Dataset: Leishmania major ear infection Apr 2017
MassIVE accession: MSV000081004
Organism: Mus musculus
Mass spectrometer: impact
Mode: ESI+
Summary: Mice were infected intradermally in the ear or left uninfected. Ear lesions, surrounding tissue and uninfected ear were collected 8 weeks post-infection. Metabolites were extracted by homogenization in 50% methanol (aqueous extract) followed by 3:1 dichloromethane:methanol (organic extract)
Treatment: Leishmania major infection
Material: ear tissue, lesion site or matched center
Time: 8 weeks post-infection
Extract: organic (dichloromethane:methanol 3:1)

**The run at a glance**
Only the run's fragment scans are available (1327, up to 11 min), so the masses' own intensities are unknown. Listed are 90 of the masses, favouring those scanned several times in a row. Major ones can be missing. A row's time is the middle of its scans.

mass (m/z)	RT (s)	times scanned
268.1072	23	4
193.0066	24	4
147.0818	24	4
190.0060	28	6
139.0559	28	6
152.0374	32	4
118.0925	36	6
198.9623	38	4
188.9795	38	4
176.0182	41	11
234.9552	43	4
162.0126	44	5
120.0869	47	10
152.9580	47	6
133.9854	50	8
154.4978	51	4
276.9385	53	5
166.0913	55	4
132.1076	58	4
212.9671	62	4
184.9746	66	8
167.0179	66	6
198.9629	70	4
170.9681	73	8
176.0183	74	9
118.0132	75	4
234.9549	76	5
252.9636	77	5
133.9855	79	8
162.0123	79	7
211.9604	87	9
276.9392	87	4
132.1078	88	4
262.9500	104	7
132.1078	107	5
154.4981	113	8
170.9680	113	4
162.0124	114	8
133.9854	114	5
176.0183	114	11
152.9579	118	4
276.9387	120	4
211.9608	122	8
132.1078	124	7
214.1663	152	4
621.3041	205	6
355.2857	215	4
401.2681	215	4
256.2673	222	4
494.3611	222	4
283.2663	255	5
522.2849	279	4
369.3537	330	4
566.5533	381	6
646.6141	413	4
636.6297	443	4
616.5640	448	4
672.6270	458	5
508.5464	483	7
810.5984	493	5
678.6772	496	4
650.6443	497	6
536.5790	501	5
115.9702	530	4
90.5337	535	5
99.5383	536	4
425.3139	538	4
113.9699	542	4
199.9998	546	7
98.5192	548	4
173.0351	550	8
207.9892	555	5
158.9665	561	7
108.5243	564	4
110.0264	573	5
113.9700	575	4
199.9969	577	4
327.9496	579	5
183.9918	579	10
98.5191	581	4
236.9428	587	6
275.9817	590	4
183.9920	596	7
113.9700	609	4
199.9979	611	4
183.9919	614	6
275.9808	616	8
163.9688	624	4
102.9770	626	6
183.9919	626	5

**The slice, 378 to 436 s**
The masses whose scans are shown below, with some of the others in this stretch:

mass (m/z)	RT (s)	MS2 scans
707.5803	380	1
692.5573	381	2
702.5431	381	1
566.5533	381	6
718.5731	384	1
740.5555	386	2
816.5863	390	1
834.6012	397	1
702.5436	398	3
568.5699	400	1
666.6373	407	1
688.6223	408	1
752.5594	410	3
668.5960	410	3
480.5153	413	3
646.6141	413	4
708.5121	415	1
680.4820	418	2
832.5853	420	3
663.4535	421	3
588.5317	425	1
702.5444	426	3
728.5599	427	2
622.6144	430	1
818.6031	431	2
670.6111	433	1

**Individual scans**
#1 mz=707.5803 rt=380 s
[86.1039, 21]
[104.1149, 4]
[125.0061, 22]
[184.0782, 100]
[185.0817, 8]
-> Probably PC O-31:0, C39H80NO7P, as [M+H]+. The selected precursor is its M+1 isotope peak.

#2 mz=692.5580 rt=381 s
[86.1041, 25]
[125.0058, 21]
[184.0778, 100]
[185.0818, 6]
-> [M+H]+ of PC O-30:0, C38H78NO7P.
Peak formulas, by exact mass:
- 184.0778 = C12H10NO+

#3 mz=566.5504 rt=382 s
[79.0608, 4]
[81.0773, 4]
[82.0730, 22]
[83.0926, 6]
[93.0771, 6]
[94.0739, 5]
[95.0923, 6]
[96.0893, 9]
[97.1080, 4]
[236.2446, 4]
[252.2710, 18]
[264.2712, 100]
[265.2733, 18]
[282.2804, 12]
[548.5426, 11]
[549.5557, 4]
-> Cer 18:1;O2/18:0, C36H71NO3, [M+H]+; ceramide by its class-specific fragments. Double-bond positions are not determined.
Peak formulas, by exact mass:
- 252.2710 = C17H34N+
- 264.2712 = C18H34N+
- 282.2804 = C18H36NO+
- 548.5426 = C36H70NO2+ (loss of H2O)

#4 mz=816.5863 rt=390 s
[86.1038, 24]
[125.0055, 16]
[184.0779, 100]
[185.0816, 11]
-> Ion formula probably C48H83NO7P+. Another ion of the same compound would help confirm this.
Peak formulas, by exact mass:
- 184.0779 = C12H10NO+

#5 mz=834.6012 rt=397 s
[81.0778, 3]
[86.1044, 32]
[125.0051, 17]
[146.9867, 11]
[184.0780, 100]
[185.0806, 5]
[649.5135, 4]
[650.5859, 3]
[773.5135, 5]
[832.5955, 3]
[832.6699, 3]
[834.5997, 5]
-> C48H85NO8P+; most likely C48H84NO8P as [M+H]+. No structure assigned.
Peak formulas, by exact mass:
- 184.0780 = C12H10NO+
- 834.5997 = precursor

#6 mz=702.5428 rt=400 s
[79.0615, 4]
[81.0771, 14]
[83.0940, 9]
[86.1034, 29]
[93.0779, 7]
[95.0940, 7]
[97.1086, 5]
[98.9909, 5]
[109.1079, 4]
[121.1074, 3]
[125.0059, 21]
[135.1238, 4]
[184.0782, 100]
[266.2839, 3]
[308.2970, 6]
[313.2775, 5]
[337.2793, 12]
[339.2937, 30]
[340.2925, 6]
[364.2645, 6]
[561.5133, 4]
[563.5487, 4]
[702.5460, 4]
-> Ion formula probably C39H77NO7P+.
Peak formulas, by exact mass:
- 184.0782 = C12H10NO+
- 308.2970 = C20H38NO+
- 702.5460 = precursor

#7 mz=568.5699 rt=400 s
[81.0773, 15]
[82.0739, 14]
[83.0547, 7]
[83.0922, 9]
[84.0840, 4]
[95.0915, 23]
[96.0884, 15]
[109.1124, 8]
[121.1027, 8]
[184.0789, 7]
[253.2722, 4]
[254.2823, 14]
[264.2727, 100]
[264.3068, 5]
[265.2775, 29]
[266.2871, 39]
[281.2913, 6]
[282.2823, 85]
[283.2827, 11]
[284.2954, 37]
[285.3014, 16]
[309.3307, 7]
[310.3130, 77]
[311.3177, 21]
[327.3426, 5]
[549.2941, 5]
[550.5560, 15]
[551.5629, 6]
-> The ion is C36H74NO3+.

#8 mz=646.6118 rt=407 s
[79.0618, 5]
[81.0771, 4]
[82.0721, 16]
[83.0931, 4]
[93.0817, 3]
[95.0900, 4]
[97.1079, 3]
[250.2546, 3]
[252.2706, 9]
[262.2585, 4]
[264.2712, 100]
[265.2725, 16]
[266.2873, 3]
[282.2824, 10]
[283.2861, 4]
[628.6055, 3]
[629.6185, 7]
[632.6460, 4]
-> Fragments are those of a ceramide. Mass fits Cer 18:1;O2/24:2, C42H79NO3, as [M+H]+.
Peak formulas, by exact mass:
- 252.2706 = C17H34N+
- 264.2712 = C18H34N+
- 282.2824 = C18H36NO+

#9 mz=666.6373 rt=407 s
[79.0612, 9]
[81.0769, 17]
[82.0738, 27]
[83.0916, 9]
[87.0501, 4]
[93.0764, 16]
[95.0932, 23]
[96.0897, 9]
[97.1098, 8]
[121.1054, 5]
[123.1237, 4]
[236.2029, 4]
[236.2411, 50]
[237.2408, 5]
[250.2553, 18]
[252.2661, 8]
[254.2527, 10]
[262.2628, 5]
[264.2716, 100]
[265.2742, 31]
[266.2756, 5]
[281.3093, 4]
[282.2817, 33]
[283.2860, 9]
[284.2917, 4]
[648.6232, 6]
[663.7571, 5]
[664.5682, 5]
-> Probably Cer 42:1;O3, C42H83NO4, as [M+H]+.

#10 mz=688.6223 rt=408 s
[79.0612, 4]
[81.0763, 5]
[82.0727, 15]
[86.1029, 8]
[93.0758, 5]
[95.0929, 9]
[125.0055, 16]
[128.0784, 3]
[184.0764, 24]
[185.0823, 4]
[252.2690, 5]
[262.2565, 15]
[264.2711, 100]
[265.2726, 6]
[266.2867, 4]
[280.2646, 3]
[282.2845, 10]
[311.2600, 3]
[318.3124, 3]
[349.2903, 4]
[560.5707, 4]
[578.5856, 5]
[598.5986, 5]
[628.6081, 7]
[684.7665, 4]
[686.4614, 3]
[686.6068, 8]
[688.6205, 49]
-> Elutes with scan 9, and the two masses fit one molecule, C42H83NO4, as [M+H]+ there and [M+Na]+ here. Probably Cer 42:1;O3, C42H83NO4, as [M+Na]+. Another ion of the same compound would help confirm this.
Peak formulas, by exact mass:
- 252.2690 = C17H34N+
- 262.2565 = C18H32N+
- 264.2711 = C18H34N+
- 266.2867 = C18H36N+
- 578.5856 = C38H76NO2+ (loss of C4H7NaO2)
- 598.5986 = C41H76NO+
- 688.6205 = precursor

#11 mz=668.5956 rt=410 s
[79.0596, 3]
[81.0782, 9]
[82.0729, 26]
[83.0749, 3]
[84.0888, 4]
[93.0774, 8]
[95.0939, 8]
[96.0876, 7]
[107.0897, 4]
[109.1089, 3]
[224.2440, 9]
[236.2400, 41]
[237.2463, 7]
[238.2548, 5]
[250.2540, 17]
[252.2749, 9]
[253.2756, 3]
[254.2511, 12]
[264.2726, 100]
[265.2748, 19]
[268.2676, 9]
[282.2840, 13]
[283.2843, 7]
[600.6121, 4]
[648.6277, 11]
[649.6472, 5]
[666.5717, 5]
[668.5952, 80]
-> Comes out with scan 8, and the two masses fit one molecule, C42H79NO3, as [M+H]+ there and [M+Na]+ here. The ion is then C42H79NNaO3+.

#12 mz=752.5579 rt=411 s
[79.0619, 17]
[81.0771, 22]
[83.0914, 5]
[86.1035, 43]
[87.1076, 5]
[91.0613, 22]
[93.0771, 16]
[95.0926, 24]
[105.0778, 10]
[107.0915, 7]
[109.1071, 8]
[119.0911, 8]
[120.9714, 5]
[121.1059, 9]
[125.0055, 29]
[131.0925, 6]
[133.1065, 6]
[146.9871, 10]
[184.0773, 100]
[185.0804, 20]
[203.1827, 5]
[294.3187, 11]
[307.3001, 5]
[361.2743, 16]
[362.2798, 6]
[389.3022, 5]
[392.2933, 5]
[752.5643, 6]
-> C43H79NO7P+; most likely C43H78NO7P as [M+H]+. No structure assigned.

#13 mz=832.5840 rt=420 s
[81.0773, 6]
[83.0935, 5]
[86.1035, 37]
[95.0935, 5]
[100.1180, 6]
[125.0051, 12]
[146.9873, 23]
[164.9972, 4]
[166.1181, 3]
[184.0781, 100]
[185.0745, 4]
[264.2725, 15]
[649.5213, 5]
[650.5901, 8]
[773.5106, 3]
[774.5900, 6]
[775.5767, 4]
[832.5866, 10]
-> [M+H]+ of PC 40:7, C48H82NO8P.
Peak formulas, by exact mass:
- 184.0781 = C12H10NO+

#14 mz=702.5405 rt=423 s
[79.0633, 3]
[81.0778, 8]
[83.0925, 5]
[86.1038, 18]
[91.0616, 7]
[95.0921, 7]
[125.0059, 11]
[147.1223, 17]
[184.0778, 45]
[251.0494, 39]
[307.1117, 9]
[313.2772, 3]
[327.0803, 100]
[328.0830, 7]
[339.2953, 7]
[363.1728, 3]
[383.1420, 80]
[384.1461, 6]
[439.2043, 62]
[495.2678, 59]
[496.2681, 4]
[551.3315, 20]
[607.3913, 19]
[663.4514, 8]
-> Ion formula probably C39H77NO7P+.

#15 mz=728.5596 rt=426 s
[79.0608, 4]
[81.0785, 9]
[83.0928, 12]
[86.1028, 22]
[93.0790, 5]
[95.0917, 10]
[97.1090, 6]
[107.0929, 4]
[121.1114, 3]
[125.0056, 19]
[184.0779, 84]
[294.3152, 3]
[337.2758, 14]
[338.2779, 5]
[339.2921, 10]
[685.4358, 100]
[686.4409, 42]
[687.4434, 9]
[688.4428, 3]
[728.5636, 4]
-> The ion is C41H79NO7P+. Much of the strong signal is not assigned to this ion.

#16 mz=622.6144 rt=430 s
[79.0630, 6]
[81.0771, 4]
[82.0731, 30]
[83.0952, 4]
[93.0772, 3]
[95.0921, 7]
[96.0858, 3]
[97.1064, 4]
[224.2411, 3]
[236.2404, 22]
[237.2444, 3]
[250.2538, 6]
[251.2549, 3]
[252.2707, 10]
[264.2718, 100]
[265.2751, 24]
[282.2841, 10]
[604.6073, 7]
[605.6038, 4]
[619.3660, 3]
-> Tentatively the lipid Cer 40:1;O2 (C40H79NO3, [M+H]+). A better scan would help confirm this.
Peak formulas, by exact mass:
- 236.2404 = C16H30N+
- 250.2538 = C17H32N+
- 252.2707 = C17H34N+
- 264.2718 = C18H34N+
- 604.6073 = C40H78NO2+ (loss of H2O)

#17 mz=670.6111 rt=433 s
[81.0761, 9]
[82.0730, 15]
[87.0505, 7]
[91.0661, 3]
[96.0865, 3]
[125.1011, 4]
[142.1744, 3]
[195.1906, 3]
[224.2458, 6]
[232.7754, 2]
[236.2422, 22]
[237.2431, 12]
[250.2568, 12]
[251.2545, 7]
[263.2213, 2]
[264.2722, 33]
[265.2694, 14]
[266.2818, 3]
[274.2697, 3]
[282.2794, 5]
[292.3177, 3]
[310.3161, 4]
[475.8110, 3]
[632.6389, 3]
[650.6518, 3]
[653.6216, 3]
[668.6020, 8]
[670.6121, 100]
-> Tentatively the lipid Cer 44:5;O2 (C44H79NO3, [M+H]+).

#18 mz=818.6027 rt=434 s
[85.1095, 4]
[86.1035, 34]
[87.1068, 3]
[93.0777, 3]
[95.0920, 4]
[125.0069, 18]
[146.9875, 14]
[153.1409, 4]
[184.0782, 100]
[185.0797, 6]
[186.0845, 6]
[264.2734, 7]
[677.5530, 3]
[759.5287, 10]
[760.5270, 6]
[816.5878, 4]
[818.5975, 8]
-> Tentatively the lipid PC O-40:7 (C48H84NO7P, [M+H]+).
Peak formulas, by exact mass:
- 184.0782 = C12H10NO+
- 760.5270 = C44H75NO7P+ (loss of C4H10)

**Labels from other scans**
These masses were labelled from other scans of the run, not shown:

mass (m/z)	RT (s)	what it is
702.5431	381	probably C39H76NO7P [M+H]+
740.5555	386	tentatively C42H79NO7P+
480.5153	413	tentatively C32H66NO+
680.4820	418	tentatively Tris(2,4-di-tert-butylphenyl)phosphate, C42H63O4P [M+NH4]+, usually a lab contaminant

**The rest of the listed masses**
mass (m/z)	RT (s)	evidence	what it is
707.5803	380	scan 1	perhaps an isotope peak of C39H81NO7P+
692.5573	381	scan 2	PC O-30:0, C38H78NO7P [M+H]+
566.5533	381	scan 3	Cer 18:1;O2/18:0, C36H71NO3 [M+H]+
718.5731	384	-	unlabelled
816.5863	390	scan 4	tentatively C48H83NO7P+
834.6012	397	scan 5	probably C48H84NO8P [M+H]+
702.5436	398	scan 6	tentatively C39H77NO7P+
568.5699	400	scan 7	probably C36H74NO3+
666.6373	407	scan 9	likely Cer 42:1;O3, C42H83NO4 [M+H]+
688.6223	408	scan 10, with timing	probably [M+Na]+ of the molecule that gives 666.6373 (likely Cer 42:1;O3)
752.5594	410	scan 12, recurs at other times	probably C43H78NO7P [M+H]+ (perhaps background, or a peak's tail)
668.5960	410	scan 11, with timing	probably [M+Na]+ of the molecule that gives 646.6141 (Cer 18:1;O2/24:2)
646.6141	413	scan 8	Cer 18:1;O2/24:2, C42H79NO3 [M+H]+
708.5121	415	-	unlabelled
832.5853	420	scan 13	PC 40:7, C48H82NO8P [M+H]+
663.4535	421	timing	probably [M+H]+ of the molecule that gives 680.4820 (tentatively Tris(2,4-di-tert-butylphenyl)phosphate), usually a lab contaminant
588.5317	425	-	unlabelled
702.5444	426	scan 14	tentatively C39H77NO7P+
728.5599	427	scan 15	probably C41H79NO7P+ (the spectrum may be mixed)
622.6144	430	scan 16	tentatively Cer 40:1;O2, C40H79NO3 [M+H]+
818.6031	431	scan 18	tentatively PC O-40:7, C48H84NO7P [M+H]+
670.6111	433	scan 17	tentatively Cer 44:5;O2, C44H79NO3 [M+H]+

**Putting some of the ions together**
- At 407 s, 2 masses probably come from one molecule, likely Cer 42:1;O3 (C42H83NO4): 666.6373 [M+H]+ and 688.6223 [M+Na]+.
- At 413 s, 2 masses probably come from one molecule, Cer 18:1;O2/24:2 (C42H79NO3): 646.6141 [M+H]+ and 668.5960 [M+Na]+.
- At 418 s, 2 masses probably come from one molecule, tentatively Tris(2,4-di-tert-butylphenyl)phosphate (C42H63O4P), usually a lab contaminant: 680.4820 [M+NH4]+ and 663.4535 [M+H]+.